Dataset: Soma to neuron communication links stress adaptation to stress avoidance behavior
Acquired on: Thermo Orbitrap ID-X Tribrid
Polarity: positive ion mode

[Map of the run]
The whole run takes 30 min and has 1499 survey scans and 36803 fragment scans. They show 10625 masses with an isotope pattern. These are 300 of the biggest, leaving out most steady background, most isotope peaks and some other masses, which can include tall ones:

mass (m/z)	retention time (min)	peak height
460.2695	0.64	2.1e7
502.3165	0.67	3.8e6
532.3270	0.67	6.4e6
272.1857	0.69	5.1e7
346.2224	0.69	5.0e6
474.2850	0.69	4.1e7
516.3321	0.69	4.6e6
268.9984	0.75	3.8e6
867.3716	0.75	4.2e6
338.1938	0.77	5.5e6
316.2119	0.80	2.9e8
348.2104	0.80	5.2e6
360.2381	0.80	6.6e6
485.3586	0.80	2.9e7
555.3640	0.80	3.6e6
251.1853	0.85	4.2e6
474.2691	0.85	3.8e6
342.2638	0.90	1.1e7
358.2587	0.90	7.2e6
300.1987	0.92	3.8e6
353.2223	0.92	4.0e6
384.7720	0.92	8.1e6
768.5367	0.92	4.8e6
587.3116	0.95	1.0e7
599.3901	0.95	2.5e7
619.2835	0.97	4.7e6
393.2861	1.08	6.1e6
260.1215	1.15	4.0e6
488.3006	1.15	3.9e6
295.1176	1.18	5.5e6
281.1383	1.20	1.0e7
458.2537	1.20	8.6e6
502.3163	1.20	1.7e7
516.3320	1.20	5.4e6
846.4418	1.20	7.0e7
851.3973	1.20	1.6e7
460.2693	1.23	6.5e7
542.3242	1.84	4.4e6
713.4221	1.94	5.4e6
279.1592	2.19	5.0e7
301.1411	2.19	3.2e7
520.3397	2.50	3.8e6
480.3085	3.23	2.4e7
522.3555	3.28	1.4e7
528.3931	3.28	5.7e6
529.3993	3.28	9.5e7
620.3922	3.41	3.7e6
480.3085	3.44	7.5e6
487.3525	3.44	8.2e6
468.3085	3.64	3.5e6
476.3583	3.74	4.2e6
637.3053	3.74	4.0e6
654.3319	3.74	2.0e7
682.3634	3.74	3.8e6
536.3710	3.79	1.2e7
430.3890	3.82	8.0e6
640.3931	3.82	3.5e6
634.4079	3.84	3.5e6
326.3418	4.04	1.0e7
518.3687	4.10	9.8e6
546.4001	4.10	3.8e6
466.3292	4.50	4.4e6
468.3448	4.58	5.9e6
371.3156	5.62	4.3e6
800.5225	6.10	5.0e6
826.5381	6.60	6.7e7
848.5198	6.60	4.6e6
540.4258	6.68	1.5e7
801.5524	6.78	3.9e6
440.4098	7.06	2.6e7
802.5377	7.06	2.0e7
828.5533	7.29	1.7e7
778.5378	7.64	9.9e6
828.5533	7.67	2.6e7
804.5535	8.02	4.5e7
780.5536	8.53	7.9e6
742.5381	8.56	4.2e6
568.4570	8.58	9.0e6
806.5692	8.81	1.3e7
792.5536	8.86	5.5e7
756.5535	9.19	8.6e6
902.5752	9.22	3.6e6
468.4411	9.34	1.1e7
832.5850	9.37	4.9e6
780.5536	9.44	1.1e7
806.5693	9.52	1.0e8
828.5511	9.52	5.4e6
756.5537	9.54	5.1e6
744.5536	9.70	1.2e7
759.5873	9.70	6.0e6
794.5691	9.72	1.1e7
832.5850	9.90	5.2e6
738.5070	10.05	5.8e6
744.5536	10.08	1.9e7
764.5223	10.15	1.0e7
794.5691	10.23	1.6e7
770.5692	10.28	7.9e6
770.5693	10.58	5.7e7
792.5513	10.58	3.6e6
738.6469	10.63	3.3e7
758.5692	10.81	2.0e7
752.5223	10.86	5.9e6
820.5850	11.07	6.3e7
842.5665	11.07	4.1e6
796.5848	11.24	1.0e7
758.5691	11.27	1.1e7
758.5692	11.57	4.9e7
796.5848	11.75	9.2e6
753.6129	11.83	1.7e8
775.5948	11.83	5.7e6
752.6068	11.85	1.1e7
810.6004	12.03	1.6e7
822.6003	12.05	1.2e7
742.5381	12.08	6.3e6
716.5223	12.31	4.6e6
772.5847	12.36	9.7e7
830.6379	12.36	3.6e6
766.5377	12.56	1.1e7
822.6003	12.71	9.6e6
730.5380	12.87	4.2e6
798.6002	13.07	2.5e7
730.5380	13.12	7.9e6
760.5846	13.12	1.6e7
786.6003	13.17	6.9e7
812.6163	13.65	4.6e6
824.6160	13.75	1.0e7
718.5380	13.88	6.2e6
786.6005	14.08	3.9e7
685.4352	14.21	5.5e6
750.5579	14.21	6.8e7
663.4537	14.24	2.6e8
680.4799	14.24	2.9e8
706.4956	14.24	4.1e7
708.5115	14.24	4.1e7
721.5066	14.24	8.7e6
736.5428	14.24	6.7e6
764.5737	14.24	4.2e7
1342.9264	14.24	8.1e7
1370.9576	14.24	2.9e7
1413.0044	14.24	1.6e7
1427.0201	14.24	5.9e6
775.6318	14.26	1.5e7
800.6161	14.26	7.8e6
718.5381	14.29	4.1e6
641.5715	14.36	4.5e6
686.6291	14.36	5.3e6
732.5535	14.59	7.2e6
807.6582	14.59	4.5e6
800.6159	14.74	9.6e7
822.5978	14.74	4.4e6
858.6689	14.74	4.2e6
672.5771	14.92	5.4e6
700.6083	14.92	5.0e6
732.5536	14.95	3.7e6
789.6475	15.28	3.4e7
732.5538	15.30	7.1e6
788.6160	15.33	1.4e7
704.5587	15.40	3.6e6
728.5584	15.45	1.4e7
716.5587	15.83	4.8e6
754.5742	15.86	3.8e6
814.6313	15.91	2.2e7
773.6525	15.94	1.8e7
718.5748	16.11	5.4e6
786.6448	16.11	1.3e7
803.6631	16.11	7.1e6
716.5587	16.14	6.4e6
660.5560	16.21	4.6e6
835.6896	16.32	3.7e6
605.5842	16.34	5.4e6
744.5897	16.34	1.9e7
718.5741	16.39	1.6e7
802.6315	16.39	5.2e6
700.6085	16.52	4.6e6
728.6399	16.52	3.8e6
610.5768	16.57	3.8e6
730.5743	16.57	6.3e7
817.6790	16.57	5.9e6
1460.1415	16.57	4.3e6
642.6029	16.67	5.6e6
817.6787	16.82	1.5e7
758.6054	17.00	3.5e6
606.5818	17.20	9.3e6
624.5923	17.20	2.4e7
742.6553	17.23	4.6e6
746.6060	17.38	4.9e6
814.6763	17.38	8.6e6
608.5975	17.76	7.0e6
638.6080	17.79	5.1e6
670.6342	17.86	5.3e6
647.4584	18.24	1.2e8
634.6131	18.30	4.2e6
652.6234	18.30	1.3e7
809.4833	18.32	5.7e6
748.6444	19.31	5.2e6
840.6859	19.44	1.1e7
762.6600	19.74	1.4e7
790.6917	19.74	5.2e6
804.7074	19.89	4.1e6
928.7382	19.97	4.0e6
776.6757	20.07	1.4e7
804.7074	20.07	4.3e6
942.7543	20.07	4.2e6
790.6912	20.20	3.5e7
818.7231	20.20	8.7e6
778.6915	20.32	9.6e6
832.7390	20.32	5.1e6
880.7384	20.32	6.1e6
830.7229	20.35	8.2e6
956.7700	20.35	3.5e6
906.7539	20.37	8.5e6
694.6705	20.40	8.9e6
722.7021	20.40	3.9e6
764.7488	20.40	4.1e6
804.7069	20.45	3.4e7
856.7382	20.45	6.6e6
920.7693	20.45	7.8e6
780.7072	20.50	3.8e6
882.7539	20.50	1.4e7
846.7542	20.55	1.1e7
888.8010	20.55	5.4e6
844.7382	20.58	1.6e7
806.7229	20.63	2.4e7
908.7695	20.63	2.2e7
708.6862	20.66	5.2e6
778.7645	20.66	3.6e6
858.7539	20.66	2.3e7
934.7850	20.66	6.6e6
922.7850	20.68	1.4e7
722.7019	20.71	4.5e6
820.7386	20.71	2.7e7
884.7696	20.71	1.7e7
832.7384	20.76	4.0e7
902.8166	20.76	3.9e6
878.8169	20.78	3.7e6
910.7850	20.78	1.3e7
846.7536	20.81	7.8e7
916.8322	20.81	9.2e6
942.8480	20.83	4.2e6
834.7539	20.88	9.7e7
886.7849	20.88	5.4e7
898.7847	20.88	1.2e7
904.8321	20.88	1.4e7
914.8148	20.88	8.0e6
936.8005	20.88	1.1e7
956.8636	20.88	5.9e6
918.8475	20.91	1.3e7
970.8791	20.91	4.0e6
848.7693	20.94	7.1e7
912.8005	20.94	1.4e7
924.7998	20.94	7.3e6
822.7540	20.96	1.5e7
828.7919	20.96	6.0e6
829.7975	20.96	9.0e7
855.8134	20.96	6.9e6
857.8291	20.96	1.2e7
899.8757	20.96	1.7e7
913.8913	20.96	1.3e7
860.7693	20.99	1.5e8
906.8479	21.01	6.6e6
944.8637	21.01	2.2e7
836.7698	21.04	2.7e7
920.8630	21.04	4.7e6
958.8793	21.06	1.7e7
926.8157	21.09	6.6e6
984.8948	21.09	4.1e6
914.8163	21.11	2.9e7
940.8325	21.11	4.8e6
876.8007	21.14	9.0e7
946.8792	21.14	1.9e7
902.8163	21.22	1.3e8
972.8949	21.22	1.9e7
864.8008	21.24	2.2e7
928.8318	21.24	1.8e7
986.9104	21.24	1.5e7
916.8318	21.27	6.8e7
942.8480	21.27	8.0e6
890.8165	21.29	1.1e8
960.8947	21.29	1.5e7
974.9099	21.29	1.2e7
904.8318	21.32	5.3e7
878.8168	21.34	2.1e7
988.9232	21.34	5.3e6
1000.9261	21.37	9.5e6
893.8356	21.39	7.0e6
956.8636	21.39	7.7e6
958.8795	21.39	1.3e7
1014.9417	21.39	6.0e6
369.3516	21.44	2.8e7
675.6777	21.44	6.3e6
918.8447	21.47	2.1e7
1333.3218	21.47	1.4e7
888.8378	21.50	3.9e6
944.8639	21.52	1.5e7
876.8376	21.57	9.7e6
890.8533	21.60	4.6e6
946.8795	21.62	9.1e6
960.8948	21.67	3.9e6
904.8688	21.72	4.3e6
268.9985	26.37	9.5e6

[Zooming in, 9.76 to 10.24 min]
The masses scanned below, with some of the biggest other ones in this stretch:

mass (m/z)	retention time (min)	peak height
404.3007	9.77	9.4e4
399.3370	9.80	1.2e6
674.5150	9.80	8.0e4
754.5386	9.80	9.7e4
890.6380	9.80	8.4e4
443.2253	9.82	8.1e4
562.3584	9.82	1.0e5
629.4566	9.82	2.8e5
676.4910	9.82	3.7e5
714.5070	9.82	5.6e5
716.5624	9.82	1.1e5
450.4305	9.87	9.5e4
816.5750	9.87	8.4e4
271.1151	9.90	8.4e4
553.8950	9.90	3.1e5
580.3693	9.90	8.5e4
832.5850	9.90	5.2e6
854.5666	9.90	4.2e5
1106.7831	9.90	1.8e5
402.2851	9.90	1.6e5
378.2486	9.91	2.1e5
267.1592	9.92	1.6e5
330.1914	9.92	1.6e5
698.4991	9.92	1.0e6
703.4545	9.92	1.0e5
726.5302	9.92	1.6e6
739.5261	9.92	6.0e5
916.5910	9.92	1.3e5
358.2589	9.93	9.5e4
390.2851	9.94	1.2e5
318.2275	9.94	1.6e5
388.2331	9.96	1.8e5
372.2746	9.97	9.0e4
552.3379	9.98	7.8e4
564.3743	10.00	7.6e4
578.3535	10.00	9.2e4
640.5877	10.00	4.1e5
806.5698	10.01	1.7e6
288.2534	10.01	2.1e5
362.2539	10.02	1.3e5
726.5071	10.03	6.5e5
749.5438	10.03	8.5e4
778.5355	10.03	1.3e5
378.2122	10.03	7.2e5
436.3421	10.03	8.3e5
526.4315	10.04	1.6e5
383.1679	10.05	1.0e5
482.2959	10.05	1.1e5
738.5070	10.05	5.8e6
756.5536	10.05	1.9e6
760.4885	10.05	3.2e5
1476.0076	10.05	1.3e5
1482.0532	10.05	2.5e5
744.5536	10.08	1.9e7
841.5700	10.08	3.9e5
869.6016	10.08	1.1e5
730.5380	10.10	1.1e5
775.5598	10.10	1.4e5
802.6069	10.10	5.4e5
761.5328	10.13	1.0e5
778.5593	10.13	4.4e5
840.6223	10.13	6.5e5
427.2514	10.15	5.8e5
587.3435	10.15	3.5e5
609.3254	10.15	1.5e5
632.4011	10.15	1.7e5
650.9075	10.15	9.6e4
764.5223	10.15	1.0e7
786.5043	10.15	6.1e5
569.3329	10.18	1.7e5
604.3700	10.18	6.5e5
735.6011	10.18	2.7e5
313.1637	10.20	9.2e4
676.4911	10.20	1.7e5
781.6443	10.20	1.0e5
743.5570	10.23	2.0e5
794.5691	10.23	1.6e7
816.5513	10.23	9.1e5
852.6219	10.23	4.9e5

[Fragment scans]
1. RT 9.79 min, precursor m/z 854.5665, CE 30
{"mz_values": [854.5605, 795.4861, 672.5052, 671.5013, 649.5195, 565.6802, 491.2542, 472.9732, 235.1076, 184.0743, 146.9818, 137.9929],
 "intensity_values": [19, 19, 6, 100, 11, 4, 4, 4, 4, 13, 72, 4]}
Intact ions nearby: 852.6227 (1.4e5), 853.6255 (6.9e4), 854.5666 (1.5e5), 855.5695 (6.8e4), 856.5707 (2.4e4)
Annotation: C48H82NNaO8P+; most likely C48H82NO8P as [M+Na]+. No structure assigned. Estimated probability 0.87. Class: Glycerophospholipids.
Peak formulas, by exact mass: 146.9818 C2H5NaO4P+; 491.2542 C27H40O6P+; 649.5195 C43H69O4+; 854.5605 precursor

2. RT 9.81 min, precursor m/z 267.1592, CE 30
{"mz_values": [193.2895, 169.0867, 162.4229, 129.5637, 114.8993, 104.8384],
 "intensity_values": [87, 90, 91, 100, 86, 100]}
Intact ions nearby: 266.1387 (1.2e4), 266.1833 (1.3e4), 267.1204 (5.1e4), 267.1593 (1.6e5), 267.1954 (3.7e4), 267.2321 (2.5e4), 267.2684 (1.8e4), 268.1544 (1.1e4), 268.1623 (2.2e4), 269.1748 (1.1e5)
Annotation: Composition C15H23O4+; not identified further. A better scan would help confirm this. Some main peaks are unassigned, so the spectrum may be mixed.

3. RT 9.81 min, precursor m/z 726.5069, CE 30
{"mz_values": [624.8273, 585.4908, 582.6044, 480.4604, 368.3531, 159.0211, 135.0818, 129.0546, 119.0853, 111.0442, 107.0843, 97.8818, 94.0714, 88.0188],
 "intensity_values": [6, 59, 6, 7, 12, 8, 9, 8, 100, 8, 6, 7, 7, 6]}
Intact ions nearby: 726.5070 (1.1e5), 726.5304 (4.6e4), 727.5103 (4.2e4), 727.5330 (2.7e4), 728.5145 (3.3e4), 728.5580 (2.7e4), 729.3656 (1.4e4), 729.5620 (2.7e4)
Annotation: Composition C40H73NO8P+; not identified further. Estimated probability 0.98. Class: Glycerophospholipids. A better scan would help confirm this.
Peak formulas, by exact mass: 111.0442 C6H7O2+; 119.0853 C9H11+; 129.0546 C6H9O3+; 159.0211 C6H8O3P+

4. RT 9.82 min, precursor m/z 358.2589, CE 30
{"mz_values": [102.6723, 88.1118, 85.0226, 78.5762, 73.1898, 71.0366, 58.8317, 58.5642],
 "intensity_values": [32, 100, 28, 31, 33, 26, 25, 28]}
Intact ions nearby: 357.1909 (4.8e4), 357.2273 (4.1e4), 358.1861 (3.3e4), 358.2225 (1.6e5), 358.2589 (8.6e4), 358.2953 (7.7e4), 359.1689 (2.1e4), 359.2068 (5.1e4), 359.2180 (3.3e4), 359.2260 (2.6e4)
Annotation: Tentative composition C19H36NO5+. A better scan would help confirm this. Some main peaks are unassigned, so the spectrum may be mixed. The spectrum may be mixed.

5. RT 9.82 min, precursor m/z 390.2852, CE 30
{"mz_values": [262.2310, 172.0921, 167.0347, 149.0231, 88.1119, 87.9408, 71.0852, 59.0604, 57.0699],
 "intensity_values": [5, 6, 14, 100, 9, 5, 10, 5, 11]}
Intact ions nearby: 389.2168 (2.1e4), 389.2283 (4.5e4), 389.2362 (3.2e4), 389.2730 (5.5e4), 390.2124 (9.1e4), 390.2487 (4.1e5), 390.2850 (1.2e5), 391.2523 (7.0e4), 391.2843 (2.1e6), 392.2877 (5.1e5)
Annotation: Tentative composition C20H40NO6+. Another ion of the same compound would help confirm this. Estimated probability 0.74. The spectrum may be mixed.
Peak formulas, by exact mass: 57.0699 C4H9+; 71.0852 C5H11+; 88.1119 C5H14N+; 149.0231 C8H5O3+

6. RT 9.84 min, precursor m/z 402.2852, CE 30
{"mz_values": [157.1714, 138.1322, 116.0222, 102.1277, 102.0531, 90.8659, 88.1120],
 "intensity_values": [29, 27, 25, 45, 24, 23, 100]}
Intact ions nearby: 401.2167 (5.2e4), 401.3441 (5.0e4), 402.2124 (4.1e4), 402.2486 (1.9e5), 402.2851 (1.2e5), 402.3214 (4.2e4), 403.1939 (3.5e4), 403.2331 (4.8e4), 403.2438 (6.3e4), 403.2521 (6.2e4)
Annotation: Tentative composition C21H40NO6+. A better scan would help confirm this. Estimated probability 0.88. The spectrum may be mixed.
Peak formulas, by exact mass: 88.1120 C5H14N+; 102.1277 C6H16N+

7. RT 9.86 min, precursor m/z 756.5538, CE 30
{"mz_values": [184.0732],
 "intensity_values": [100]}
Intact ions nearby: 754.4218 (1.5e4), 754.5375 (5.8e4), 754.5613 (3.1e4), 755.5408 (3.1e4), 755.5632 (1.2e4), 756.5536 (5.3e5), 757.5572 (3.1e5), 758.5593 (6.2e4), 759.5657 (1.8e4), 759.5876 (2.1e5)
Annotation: C42H79NO8P+; most likely C42H78NO8P as [M+H]+. No structure assigned. Estimated probability 0.93. Class: Glycerophospholipids.
Peak formulas, by exact mass: 184.0732 C5H15NO4P+

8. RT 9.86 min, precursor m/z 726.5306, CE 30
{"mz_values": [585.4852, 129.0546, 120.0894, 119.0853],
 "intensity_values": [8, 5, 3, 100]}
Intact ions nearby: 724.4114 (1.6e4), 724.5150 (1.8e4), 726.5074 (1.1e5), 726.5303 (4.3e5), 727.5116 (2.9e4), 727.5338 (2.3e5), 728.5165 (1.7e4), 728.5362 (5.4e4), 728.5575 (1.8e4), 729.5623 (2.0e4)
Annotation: Candidate ion formulas, none certain: C44H72NO7+ 0.87. If right, neutral C44H71NO7, [M+H]+. Assuming C44H72NO7+: assigned ions: 585.4852 C38H65O4+, 129.0546 C6H9O3+, 119.0853 C9H11+. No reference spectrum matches.

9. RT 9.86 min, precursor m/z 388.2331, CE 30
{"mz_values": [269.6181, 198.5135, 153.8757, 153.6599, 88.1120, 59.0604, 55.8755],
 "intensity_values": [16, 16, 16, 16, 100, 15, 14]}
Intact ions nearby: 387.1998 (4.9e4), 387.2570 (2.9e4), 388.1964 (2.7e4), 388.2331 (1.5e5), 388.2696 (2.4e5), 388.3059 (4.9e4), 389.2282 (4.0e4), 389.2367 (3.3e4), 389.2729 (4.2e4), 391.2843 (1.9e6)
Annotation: Tentative composition C19H34NO7+. Another ion of the same compound would help confirm this. Estimated probability 0.74. The spectrum may be mixed.
Peak formulas, by exact mass: 88.1120 C5H14N+

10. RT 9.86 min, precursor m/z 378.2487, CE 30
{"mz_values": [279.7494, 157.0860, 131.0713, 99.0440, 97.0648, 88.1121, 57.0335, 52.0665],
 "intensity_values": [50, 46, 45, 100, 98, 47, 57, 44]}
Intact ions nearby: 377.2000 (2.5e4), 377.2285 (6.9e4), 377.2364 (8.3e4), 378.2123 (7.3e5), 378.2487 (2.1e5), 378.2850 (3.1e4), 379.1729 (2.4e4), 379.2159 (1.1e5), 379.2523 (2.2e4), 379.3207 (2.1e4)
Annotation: Tentative composition C18H36NO7+. A better scan would help confirm this. Estimated probability 0.84. The spectrum may be mixed.
Peak formulas, by exact mass: 57.0335 C3H5O+; 97.0648 C6H9O+; 99.0440 C5H7O2+; 157.0860 C8H13O3+

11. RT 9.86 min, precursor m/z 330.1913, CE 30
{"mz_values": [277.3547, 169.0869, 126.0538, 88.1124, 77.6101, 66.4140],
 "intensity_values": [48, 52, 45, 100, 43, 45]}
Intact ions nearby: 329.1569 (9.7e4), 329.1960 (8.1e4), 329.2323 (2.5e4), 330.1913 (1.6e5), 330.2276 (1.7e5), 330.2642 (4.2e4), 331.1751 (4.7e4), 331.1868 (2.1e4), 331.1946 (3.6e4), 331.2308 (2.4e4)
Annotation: Tentative composition C16H28NO6+. A better scan would help confirm this. The spectrum may be mixed.

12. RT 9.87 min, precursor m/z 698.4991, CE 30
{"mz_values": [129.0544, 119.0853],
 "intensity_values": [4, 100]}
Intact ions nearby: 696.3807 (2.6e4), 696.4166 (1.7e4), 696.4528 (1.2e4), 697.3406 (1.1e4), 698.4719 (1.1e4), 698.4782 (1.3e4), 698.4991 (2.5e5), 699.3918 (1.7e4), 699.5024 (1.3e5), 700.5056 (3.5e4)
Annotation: Tentative composition C42H68NO7+. A better scan would help confirm this. Estimated probability 0.83.
Peak formulas, by exact mass: 119.0853 C9H11+; 129.0544 C6H9O3+

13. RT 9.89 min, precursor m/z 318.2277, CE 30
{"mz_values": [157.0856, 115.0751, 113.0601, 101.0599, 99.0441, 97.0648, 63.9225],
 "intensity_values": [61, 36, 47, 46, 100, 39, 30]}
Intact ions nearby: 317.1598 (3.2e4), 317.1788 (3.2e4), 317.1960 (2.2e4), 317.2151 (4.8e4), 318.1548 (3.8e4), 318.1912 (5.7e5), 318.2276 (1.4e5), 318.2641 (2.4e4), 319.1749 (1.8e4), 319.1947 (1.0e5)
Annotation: Tentative composition C16H32NO5+. Estimated probability 0.83. The spectrum may be mixed.
Peak formulas, by exact mass: 97.0648 C6H9O+; 99.0441 C5H7O2+; 101.0599 C5H9O2+; 113.0601 C6H9O2+; 115.0751 C6H11O2+; 157.0856 C8H13O3+ (C8H19NO2 lost)

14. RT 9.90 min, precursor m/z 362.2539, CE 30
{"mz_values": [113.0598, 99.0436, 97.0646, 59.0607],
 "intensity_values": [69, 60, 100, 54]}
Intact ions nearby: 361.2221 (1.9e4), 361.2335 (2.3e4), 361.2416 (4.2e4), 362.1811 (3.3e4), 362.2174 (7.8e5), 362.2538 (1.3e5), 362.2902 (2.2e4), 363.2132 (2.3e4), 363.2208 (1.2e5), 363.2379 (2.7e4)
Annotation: Tentative composition C18H36NO6+. A better scan would help confirm this. Estimated probability 0.86. The spectrum may be mixed.
Peak formulas, by exact mass: 97.0646 C6H9O+; 99.0436 C5H7O2+; 113.0598 C6H9O2+

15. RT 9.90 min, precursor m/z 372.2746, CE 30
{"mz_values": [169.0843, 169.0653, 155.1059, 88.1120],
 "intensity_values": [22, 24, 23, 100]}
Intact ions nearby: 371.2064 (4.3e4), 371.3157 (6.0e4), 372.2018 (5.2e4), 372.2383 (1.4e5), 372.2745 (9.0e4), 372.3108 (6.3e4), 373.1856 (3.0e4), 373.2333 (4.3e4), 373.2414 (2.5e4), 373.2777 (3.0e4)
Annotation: Tentative composition C20H38NO5+. Estimated probability 0.77. The spectrum may be mixed.
Peak formulas, by exact mass: 88.1120 C5H14N+; 155.1059 C9H15O2+; 169.0653 C12H9O+

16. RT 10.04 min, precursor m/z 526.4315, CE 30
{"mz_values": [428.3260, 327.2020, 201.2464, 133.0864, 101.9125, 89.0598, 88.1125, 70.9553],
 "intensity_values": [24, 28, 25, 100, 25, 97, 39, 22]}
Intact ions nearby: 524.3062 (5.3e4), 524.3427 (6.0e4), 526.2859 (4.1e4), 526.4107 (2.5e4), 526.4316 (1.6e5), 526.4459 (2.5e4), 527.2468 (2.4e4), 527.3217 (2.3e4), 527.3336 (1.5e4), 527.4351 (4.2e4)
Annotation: Composition C27H60NO8+; not identified further. Estimated probability 0.98. Class: Organooxygen compounds.

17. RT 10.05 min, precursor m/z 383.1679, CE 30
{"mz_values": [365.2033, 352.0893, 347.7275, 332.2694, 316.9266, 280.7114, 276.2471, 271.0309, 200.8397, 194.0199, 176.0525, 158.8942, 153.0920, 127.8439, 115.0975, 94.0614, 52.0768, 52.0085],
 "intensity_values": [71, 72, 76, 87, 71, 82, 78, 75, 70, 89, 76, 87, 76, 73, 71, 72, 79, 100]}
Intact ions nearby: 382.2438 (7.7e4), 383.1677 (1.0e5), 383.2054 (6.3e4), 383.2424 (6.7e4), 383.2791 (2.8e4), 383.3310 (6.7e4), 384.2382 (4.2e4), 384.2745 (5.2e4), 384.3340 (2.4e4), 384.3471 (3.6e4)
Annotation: Tentative composition C17H28NaO8+. Another ion of the same compound would help confirm this. Some main peaks are unassigned, so the spectrum may be mixed. The spectrum may be mixed.

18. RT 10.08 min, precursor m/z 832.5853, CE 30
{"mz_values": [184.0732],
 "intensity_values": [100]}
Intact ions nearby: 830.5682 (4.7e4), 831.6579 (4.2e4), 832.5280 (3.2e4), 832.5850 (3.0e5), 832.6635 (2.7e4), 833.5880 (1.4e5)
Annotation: This mass peaks at the same time as that of scan 1, and the two masses fit one molecule, C48H82NO8P, as [M+Na]+ there and [M+H]+ here. PC 40:7, C48H82NO8P, [M+H]+; phosphatidylcholine by its class-specific fragments.
Peak formulas, by exact mass: 184.0732 C5H15NO4P+

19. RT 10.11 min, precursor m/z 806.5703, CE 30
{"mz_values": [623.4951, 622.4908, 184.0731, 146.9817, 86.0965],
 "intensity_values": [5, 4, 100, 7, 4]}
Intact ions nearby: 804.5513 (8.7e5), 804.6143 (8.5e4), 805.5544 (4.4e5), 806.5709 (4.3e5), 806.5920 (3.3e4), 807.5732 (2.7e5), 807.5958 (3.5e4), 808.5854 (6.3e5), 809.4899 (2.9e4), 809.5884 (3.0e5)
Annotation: C46H81NO8P+; most likely C46H80NO8P as [M+H]+. No structure assigned. Estimated probability 0.92. Class: Glycerophospholipids.
Peak formulas, by exact mass: 86.0965 C5H12N+; 184.0731 C5H15NO4P+

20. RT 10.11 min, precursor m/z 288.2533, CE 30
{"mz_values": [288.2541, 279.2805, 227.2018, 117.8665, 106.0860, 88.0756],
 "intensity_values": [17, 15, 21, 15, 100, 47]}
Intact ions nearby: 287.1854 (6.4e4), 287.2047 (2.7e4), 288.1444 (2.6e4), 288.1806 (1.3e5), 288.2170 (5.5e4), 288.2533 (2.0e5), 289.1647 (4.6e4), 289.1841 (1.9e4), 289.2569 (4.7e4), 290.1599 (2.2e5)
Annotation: Lauryl diethanolamide, CCCCCCCCCCCC(=O)N(CCO)CCO or a close isomer (C16H33NO3, [M+H]+). Estimated probability 0.98.
Structure candidates for C16H33NO3 [M+H]+, most likely first: Lauryl diethanolamide, CCCCCCCCCCCC(=O)N(CCO)CCO 16%; something else 84%
Peak formulas, by exact mass: 88.0756 C4H10NO+; 106.0860 C4H12NO2+ (C12H22O lost); 288.2541 precursor

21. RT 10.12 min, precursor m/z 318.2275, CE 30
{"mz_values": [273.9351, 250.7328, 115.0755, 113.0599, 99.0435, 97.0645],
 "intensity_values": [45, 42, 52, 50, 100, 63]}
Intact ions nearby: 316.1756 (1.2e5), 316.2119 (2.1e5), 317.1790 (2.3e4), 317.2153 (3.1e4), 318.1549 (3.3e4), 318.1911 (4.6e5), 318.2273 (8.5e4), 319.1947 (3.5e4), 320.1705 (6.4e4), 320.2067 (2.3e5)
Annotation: Tentative composition C16H32NO5+. Estimated probability 0.70. The spectrum may be mixed.
Peak formulas, by exact mass: 97.0645 C6H9O+; 99.0435 C5H7O2+; 113.0599 C6H9O2+; 115.0755 C6H11O2+

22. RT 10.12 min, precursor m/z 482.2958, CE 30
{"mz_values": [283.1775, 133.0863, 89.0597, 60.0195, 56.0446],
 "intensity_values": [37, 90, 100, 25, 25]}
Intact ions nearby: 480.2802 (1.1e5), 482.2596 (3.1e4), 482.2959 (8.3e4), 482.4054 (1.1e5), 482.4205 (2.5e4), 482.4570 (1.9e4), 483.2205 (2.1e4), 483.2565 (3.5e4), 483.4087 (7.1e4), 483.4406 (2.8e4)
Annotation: Composition C22H44NO10+; not identified further. A better scan would help confirm this. Estimated probability 0.95. The spectrum may be mixed.
Peak formulas, by exact mass: 89.0597 C4H9O2+; 133.0863 C6H13O3+

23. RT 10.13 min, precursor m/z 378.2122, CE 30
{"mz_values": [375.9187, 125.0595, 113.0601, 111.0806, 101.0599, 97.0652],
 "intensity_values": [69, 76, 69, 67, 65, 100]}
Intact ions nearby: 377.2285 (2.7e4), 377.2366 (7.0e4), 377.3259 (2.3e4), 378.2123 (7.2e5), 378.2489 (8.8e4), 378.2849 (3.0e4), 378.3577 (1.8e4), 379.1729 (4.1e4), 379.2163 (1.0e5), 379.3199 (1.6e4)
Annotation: Tentative composition C17H32NO8+. Estimated probability 0.78.
Peak formulas, by exact mass: 97.0652 C6H9O+; 101.0599 C5H9O2+; 111.0806 C7H11O+; 113.0601 C6H9O2+; 125.0595 C7H9O2+

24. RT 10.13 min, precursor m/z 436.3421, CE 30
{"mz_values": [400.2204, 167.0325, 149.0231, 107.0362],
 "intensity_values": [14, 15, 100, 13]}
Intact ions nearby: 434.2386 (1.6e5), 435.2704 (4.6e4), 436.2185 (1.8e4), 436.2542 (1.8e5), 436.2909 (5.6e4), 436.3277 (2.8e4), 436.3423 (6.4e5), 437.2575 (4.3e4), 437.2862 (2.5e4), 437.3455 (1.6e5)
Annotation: Tentative composition C26H46NO4+. Estimated probability 0.86. Class: Benzene and substituted derivatives.
Structure candidates for C26H42O4 [M+NH4]+, most likely first: Dinonyl phthalate, CCCCCCCCCOC(=O)c1ccccc1C(=O)OCCCCCCCCC 18%; 2-octadecoxycarbonylbenzoic acid, CCCCCCCCCCCCCCCCCCOC(=O)c1ccccc1C(=O)O 7%; Octyl decyl phthalate, CCCCCCCCCCOC(=O)c1ccccc1C(=O)OCCCCCCCC 4%; 2-(16-methylheptadecan-7-yloxycarbonyl)benzoic acid, CCCCCCC(CCCCCCCCC(C)C)OC(=O)c1ccccc1C(=O)O 4%; something else 67%
Peak formulas, by exact mass: 149.0231 C8H5O3+

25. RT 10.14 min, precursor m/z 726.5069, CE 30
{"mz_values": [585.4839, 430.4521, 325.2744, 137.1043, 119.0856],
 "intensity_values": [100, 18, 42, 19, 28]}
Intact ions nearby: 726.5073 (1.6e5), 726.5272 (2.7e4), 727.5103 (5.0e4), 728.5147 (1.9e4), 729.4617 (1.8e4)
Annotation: Lipid: PE 35:4 (C40H72NO8P, [M+H]+).
Peak formulas, by exact mass: 119.0856 C9H11+

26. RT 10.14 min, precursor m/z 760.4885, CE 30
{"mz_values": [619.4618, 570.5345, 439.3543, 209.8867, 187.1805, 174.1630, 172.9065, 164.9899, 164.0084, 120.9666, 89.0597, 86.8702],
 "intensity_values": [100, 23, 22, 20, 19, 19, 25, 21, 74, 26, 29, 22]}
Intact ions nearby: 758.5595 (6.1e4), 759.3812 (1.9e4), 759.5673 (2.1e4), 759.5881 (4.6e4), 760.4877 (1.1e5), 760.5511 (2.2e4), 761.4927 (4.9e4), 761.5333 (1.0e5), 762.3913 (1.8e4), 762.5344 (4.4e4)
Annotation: Tentative composition C41H72NNaO8P+.
Peak formulas, by exact mass: 164.0084 C2H8NNaO4P+

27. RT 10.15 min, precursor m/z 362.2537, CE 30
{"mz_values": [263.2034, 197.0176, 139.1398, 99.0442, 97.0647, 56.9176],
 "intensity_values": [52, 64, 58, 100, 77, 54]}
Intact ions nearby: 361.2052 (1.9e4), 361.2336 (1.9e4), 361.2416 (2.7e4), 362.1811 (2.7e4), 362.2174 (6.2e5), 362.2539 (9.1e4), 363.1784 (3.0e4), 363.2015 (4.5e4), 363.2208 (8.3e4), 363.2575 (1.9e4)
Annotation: Tentative composition C18H36NO6+. A better scan would help confirm this. Some main peaks are unassigned, so the spectrum may be mixed. The spectrum may be mixed.

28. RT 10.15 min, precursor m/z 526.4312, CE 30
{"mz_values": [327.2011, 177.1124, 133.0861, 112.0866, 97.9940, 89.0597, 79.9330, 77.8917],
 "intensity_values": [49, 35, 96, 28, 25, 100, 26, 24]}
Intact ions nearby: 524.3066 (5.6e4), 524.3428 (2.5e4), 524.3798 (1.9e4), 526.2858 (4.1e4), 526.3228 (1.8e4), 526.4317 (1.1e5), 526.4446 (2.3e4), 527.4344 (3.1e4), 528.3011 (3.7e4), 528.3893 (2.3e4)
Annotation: C27H60NO8+; most likely C27H56O8 as [M+NH4]+. No structure assigned. Estimated probability 0.95. Class: Organooxygen compounds.
Structure candidates for C27H56O8 [M+NH4]+, most likely first: CCCCCCCCCCCCCOCCOCCOCCOCCOCCOCCOCCO 19%; CCCCCCCCCCCC(C)OCCOCCOCCOCCOCCOCCOCCO (in silico) 10%; something else 71%
Peak formulas, by exact mass: 327.2011 C14H31O8+ (C13H29N lost)

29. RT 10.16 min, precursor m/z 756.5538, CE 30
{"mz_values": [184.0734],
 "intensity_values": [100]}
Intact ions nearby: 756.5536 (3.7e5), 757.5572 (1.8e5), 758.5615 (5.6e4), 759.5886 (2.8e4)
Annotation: C42H79NO8P+; most likely C42H78NO8P as [M+H]+. No structure assigned. Estimated probability 0.98. Class: Glycerophospholipids.
Peak formulas, by exact mass: 184.0734 C5H15NO4P+

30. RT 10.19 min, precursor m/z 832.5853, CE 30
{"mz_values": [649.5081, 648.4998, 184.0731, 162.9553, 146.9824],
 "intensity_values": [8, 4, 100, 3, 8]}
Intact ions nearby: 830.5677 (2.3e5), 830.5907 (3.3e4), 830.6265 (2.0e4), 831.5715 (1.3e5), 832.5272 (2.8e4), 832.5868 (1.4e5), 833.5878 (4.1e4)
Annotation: This mass peaks at the same time as that of scan 1, and the two masses fit one molecule, C48H82NO8P, as [M+Na]+ there and [M+H]+ here. That would make the ion C48H83NO8P+.
Peak formulas, by exact mass: 184.0731 C5H15NO4P+

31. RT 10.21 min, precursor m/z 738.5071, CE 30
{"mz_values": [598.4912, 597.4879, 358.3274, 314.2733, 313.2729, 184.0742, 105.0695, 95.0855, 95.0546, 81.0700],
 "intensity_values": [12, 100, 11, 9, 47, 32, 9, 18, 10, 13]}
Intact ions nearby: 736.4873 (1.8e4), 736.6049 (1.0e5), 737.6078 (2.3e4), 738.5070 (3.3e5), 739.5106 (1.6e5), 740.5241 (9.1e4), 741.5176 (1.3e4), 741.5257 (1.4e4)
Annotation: Composition C41H73NO8P+; not identified further. Estimated probability 0.99. Class: Glycerophospholipids.
Peak formulas, by exact mass: 81.0700 C6H9+; 95.0855 C7H11+; 105.0695 C8H9+; 313.2729 C19H37O3+; 597.4879 C39H65O4+ (C2H8NO4P lost)

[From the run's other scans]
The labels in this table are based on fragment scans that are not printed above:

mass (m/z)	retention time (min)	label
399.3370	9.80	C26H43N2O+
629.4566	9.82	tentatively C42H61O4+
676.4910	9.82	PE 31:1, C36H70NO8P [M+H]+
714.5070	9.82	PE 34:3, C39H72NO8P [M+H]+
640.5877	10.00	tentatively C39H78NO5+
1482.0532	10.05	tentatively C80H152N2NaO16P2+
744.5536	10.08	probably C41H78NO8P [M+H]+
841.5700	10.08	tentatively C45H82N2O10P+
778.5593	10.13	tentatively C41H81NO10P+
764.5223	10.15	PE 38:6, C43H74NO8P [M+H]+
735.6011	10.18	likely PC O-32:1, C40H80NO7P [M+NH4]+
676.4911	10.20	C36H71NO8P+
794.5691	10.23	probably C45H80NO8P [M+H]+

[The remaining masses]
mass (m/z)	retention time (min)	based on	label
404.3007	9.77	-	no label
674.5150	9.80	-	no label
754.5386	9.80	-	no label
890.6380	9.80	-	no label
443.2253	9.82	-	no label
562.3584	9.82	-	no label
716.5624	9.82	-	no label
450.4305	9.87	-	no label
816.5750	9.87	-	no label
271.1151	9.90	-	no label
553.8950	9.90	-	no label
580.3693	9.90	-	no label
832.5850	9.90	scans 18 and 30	PC 40:7, C48H82NO8P [M+H]+
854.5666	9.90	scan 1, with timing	probably [M+Na]+ of the molecule that gives 832.5850 (PC 40:7)
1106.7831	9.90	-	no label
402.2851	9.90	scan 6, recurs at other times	tentatively C21H40NO6+ (the spectrum may be mixed) (perhaps background, or a peak's tail)
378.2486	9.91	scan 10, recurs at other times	tentatively C18H36NO7+ (the spectrum may be mixed) (perhaps background, or a peak's tail)
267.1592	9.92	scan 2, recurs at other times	probably C15H23O4+ (the spectrum may be mixed) (perhaps background, or a peak's tail)
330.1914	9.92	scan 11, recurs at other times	tentatively C16H28NO6+ (the spectrum may be mixed) (perhaps background, or a peak's tail)
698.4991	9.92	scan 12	tentatively C42H68NO7+
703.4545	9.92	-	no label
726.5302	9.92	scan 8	no label
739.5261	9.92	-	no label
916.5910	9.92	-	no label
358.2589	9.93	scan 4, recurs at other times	tentatively C19H36NO5+ (the spectrum may be mixed) (perhaps background, or a peak's tail)
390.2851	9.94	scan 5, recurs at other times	tentatively C20H40NO6+ (the spectrum may be mixed) (perhaps background, or a peak's tail)
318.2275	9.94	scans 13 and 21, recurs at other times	tentatively C16H32NO5+ (the spectrum may be mixed) (perhaps background, or a peak's tail)
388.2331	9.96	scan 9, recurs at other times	tentatively C19H34NO7+ (the spectrum may be mixed) (perhaps background, or a peak's tail)
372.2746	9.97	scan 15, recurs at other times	tentatively C20H38NO5+ (the spectrum may be mixed) (perhaps background, or a peak's tail)
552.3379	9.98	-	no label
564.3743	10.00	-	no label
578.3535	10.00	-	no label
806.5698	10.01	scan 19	probably C46H80NO8P [M+H]+
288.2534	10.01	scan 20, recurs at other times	Lauryl diethanolamide or an isomer, C16H33NO3 [M+H]+, usually a lab contaminant (perhaps background, or a peak's tail)
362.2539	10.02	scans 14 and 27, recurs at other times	tentatively C18H36NO6+ (the spectrum may be mixed) (perhaps background, or a peak's tail)
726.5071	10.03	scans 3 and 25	PE 35:4, C40H72NO8P [M+H]+
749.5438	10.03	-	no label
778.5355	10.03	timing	probably [M+Na]+ of the molecule that gives 756.5536 (C42H78NO8P)
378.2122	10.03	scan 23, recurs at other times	tentatively C17H32NO8+ (perhaps background, or a peak's tail)
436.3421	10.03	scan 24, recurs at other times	tentatively C26H46NO4+ (perhaps background, or a peak's tail)
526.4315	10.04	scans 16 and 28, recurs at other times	probably C27H56O8 [M+NH4]+ (perhaps background, or a peak's tail)
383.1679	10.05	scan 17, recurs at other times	tentatively C17H28NaO8+ (the spectrum may be mixed) (perhaps background, or a peak's tail)
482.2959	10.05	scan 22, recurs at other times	probably C22H44NO10+ (the spectrum may be mixed) (perhaps background, or a peak's tail)
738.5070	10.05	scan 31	C41H73NO8P+, which with 760.4885 and 1476.0076 fits [M+H]+ of C41H72NO8P
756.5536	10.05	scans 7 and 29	probably C42H78NO8P [M+H]+
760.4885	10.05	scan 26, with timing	probably [M+Na]+ of the molecule that gives 738.5070 (C41H72NO8P)
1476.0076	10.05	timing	probably [2M+H]+ of the molecule that gives 738.5070 (C41H72NO8P)
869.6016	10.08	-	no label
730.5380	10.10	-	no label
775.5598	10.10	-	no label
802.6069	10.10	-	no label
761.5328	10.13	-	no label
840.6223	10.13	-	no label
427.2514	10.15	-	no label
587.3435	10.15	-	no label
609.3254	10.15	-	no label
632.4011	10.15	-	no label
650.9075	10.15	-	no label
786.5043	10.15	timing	probably [M+Na]+ of the molecule that gives 764.5223 (PE 38:6)
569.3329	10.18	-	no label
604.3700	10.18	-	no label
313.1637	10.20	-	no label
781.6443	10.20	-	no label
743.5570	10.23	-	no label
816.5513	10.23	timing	probably [M+Na]+ of the molecule that gives 794.5691 (C45H80NO8P)
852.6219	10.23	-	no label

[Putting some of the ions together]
- At 9.90 min, 2 masses probably come from one molecule, PC 40:7 (C48H82NO8P): 832.5850 [M+H]+ and 854.5666 [M+Na]+.
- At 10.05 min, 2 masses probably come from one molecule, C42H78NO8P: 756.5536 [M+H]+ and 778.5355 [M+Na]+.
- At 10.05 min, 3 masses probably come from one molecule, C41H72NO8P: 738.5070 [M+H]+, 760.4885 [M+Na]+ and 1476.0076 [2M+H]+.
- At 10.15 min, 2 masses probably come from one molecule, PE 38:6 (C43H74NO8P): 764.5223 [M+H]+ and 786.5043 [M+Na]+.
- At 10.23 min, 2 masses probably come from one molecule, C45H80NO8P: 794.5691 [M+H]+ and 816.5513 [M+Na]+.